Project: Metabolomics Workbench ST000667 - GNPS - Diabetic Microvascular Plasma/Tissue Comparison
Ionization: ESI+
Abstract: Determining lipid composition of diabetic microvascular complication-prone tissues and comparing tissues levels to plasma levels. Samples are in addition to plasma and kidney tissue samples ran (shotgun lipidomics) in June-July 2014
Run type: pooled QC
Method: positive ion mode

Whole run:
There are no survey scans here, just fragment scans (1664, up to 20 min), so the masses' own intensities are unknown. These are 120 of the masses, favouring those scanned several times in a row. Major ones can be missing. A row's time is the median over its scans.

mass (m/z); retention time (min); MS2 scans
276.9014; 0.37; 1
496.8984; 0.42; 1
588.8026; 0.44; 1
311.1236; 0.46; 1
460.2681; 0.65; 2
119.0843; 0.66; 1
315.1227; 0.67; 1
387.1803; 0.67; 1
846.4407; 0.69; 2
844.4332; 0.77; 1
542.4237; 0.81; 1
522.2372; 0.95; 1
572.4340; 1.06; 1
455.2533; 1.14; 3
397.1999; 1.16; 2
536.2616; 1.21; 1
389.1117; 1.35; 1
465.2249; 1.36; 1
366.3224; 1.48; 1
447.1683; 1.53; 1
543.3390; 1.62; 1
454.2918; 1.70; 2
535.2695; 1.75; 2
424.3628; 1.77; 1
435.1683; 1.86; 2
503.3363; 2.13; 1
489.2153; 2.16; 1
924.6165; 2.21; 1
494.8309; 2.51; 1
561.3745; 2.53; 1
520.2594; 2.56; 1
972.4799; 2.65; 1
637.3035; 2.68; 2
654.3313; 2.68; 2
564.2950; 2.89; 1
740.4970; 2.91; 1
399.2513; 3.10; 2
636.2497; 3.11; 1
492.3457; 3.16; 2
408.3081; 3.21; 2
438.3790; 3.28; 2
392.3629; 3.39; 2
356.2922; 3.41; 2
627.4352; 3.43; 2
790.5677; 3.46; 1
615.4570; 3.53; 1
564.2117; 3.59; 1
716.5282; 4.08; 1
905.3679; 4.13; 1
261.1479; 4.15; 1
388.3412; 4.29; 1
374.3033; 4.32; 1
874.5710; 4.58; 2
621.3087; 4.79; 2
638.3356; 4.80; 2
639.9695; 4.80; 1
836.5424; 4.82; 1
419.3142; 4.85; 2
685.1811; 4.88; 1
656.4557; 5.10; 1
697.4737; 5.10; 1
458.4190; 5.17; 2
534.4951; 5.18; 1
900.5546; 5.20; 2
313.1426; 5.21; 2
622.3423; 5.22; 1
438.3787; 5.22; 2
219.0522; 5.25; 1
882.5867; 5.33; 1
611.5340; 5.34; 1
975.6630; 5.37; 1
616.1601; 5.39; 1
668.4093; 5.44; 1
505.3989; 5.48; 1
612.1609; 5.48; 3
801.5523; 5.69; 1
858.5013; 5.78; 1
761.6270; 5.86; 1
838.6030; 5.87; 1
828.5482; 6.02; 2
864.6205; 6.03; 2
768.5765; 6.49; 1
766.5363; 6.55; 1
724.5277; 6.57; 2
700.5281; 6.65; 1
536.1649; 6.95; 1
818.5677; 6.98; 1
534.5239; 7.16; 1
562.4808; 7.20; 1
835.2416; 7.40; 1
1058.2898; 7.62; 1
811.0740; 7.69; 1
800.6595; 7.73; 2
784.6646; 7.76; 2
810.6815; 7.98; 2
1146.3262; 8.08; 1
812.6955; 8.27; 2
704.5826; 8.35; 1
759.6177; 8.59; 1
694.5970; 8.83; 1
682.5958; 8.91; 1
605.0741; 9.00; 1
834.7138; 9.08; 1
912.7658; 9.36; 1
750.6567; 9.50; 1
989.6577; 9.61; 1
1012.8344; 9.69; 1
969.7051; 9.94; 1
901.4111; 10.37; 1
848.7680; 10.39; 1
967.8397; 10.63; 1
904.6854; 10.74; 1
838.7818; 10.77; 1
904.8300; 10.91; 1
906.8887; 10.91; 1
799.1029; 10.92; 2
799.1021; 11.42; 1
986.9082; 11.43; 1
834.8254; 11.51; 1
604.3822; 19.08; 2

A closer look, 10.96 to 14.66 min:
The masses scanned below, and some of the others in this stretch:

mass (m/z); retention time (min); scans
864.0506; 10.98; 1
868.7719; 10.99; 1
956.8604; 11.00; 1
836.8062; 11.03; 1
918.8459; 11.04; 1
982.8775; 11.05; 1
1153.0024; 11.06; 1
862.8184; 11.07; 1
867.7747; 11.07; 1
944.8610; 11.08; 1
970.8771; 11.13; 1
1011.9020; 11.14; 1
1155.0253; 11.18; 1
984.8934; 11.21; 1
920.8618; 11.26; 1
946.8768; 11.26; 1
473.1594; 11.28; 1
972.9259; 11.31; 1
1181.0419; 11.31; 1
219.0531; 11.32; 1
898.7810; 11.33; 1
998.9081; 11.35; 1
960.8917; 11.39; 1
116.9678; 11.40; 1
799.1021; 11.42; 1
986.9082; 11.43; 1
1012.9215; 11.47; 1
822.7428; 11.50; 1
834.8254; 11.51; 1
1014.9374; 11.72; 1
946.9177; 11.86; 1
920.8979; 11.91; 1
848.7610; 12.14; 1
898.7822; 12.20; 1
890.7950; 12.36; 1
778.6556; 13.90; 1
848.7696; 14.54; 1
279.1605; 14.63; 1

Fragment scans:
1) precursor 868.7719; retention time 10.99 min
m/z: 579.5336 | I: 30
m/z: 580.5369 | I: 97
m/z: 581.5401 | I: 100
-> Tentative composition C53H103O8+. What was isolated is the M+1 isotope of that ion.

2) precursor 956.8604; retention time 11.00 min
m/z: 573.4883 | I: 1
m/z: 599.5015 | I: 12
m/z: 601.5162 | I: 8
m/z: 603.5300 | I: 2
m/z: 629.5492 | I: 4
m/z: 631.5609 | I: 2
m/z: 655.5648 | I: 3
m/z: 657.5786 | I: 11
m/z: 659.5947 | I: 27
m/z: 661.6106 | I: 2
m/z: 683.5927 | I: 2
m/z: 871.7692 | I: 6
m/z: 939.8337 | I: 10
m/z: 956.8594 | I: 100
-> Ion formula C61H114NO6+; adduct and structure open. Likely class: Glycerolipids.
Annotated peaks: 956.8594: C61H114NO6+ precursor; 939.8337: C61H111O6+ (loss of NH3); 871.7692: C55H101NO6+•; 661.6106: C43H81O4+; 659.5947: C43H79O4+; 657.5786: C43H77O4+; 655.5648: C43H75O4+; 629.5492: C41H73O4+; 601.5162: C39H69O4+; 599.5015: C39H67O4+; 573.4883: C37H65O4+

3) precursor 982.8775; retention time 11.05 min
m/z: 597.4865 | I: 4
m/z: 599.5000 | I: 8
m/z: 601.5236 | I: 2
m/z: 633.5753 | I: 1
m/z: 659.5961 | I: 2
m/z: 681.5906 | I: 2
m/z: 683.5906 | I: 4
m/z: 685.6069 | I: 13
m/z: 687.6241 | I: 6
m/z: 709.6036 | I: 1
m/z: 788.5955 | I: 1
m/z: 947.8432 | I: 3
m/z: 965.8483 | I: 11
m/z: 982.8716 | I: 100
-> Mass differences fit H2O + NH3 to 947.8432. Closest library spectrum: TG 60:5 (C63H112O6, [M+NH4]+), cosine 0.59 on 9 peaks; too weak to name it.

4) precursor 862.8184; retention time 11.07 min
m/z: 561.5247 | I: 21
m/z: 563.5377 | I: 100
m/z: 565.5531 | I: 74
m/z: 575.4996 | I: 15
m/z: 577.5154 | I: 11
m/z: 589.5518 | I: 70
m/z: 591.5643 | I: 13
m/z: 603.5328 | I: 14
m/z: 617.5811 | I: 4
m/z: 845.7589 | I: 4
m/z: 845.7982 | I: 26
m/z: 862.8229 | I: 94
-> Tentative composition C55H108NO5+. Another ion of the same compound would help confirm this.
Annotated peaks: 862.8229: C55H108NO5+ precursor; 845.7982: C55H105O5+ (loss of NH3); 565.5531: C37H73O3+; 563.5377: C37H71O3+; 561.5247: C37H69O3+

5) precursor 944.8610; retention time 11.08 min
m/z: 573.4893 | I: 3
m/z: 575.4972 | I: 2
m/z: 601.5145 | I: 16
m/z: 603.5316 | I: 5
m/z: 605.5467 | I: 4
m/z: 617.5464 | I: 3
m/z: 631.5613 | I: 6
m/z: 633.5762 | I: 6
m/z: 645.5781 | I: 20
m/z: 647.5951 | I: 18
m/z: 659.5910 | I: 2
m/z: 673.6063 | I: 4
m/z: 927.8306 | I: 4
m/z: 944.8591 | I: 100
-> Lipid: TG 57:3 (C60H110O6, [M+NH4]+). Only the total of carbons and double bonds is known.
Annotated peaks: 944.8591: C60H114NO6+ precursor; 647.5951: C42H79O4+; 573.4893: C37H65O4+

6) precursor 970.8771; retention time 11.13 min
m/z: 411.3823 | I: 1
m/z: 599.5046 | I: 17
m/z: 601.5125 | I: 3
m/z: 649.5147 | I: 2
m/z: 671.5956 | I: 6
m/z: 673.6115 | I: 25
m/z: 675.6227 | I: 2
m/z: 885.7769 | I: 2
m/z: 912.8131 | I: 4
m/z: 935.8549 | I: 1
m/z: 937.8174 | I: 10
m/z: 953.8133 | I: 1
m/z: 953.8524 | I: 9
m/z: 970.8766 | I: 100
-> [M+NH4]+ of TG 59:4, C62H112O6 (rule-based lipid annotation).
Annotated peaks: 970.8766: C62H116NO6+ precursor; 953.8524: C62H113O6+ (loss of NH3); 912.8131: C59H108O6+•; 673.6115: C44H81O4+; 671.5956: C44H79O4+; 599.5046: C39H67O4+; 411.3823: C26H51O3+

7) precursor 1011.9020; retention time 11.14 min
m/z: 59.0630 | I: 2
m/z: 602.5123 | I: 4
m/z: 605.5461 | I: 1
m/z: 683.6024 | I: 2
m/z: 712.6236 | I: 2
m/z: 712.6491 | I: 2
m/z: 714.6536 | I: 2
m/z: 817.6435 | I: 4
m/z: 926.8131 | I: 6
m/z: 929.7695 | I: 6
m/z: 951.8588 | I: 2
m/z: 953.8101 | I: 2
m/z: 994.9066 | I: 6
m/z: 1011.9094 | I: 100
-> Ion formula C64H119N2O6+; adduct and structure open. Another ion of the same compound would help confirm this.
Annotated peaks: 1011.9094: C64H119N2O6+ precursor; 994.9066: C64H118N2O5+•; 951.8588: C62H113NO5+•; 926.8131: C59H108NO6+ (loss of C5H11N); 712.6236: C46H82NO4+; 683.6024: C45H79O4+; 605.5461: C34H73N2O6+; 602.5123: C38H68NO4+

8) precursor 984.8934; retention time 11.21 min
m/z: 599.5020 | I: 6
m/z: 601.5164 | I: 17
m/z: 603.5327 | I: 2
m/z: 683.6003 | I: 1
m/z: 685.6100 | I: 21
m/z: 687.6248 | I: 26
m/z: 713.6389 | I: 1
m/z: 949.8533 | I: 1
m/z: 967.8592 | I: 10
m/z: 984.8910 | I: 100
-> Ion formula C63H118NO6+; adduct and structure open. Likely class: Glycerolipids.
Annotated peaks: 984.8910: C63H118NO6+ precursor; 685.6100: C45H81O4+; 603.5327: C39H71O4+; 601.5164: C39H69O4+; 599.5020: C39H67O4+

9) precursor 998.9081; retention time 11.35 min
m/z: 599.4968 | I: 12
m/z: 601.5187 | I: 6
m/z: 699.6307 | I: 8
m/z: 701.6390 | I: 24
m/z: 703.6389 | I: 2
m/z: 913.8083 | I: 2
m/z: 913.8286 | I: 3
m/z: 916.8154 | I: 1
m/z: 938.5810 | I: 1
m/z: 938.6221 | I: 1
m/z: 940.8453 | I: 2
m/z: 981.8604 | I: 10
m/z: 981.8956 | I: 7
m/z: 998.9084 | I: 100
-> Level 3: TG 61:4 | C64H116O6 | [M+NH4]+.
Annotated peaks: 998.9084: C64H120NO6+ precursor; 913.8286: C59H109O6+ (loss of C5H11N); 699.6307: C46H83O4+; 601.5187: C39H69O4+

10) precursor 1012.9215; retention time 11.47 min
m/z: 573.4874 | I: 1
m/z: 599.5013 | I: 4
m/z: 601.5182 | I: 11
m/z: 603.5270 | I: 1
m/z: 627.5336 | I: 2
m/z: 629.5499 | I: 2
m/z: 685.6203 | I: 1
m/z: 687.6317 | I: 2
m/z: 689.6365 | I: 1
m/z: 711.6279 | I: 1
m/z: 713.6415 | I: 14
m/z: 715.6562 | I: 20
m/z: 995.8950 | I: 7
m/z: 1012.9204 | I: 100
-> Precursor ion composition C65H122NO6+; no structure assigned.
Annotated peaks: 1012.9204: C65H122NO6+ precursor; 713.6415: C47H85O4+; 711.6279: C47H83O4+; 687.6317: C45H83O4+; 629.5499: C41H73O4+; 627.5336: C41H71O4+; 601.5182: C39H69O4+; 599.5013: C39H67O4+; 573.4874: C37H65O4+

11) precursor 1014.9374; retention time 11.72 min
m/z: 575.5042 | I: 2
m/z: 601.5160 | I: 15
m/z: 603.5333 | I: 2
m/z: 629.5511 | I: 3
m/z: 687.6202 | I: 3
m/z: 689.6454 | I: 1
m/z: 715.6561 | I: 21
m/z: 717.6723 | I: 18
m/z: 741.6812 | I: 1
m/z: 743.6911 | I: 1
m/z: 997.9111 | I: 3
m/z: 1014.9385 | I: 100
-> triacylglycerol; TG 62:3; C65H120O6; [M+NH4]+.
Annotated peaks: 1014.9385: C65H124NO6+ precursor; 997.9111: C65H121O6+ (loss of NH3); 743.6911: C49H91O4+; 741.6812: C49H89O4+; 717.6723: C47H89O4+; 687.6202: C44H81NO4+•; 629.5511: C41H73O4+; 603.5333: C39H71O4+; 575.5042: C37H67O4+

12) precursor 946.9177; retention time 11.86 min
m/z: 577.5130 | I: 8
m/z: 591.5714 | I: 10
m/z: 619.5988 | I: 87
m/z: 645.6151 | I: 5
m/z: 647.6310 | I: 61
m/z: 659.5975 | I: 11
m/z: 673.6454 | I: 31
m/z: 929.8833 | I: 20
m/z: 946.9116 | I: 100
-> Tentative composition C61H120NO5+. This scan alone may not settle the call.

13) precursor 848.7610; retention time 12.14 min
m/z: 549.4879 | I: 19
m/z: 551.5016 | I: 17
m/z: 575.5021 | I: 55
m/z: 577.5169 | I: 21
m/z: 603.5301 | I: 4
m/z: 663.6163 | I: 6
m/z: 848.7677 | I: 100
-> C53H102NO6+; most likely C53H98O6 as [M+NH4]+. No structure assigned. Likely class: Glycerolipids.
Annotated peaks: 848.7677: C53H102NO6+ precursor; 577.5169: C37H69O4+; 575.5021: C37H67O4+; 551.5016: C35H67O4+; 549.4879: C35H65O4+

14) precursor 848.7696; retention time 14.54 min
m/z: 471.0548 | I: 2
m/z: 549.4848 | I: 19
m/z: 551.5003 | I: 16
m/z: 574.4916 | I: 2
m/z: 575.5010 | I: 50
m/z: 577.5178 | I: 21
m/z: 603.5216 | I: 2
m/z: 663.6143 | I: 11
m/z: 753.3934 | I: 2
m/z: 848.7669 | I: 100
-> Ion formula C53H102NO6+; adduct and structure open. Likely class: Glycerolipids.
Annotated peaks: 848.7669: C53H102NO6+ precursor; 577.5178: C37H69O4+; 575.5010: C37H67O4+

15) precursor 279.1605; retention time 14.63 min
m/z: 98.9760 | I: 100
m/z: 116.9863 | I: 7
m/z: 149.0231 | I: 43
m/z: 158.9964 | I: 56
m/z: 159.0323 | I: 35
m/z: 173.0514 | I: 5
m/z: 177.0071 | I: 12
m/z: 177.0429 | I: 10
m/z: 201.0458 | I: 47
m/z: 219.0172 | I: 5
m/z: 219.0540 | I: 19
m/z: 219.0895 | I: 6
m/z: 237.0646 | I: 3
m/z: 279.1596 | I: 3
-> Reads as calcium adduct ion (CaC10H27N2O4+).

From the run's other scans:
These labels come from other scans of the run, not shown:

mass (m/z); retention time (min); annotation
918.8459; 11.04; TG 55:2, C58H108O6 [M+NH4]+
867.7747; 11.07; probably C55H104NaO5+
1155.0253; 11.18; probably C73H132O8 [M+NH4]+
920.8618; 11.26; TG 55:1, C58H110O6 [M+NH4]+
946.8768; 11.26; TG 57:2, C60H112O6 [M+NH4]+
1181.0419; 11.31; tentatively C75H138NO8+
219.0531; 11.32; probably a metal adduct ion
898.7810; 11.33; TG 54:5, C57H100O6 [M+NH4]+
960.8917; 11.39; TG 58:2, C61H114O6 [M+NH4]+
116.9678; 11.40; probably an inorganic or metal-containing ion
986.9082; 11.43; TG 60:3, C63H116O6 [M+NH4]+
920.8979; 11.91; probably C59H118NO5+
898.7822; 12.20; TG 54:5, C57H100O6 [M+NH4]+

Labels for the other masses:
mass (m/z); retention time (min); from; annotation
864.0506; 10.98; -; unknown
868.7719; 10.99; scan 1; perhaps an isotope peak of C53H103O8+
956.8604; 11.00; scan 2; C61H114NO6+
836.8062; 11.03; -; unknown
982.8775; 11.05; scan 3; unknown
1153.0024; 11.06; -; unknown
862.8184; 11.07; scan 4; tentatively C55H108NO5+
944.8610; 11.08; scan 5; TG 57:3, C60H110O6 [M+NH4]+
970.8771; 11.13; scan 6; TG 59:4, C62H112O6 [M+NH4]+
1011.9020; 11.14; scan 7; probably C64H119N2O6+
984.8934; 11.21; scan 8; C63H118NO6+
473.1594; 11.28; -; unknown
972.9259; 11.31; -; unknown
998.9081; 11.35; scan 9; TG 61:4, C64H116O6 [M+NH4]+
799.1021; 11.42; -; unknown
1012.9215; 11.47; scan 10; C65H122NO6+
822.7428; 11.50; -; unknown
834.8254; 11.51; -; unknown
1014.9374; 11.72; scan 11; TG 62:3, C65H120O6 [M+NH4]+
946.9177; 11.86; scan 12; tentatively C61H120NO5+
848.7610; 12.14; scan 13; probably C53H98O6 [M+NH4]+
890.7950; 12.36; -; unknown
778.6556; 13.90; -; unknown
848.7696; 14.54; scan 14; C53H102NO6+
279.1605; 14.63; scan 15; probably a calcium adduct ion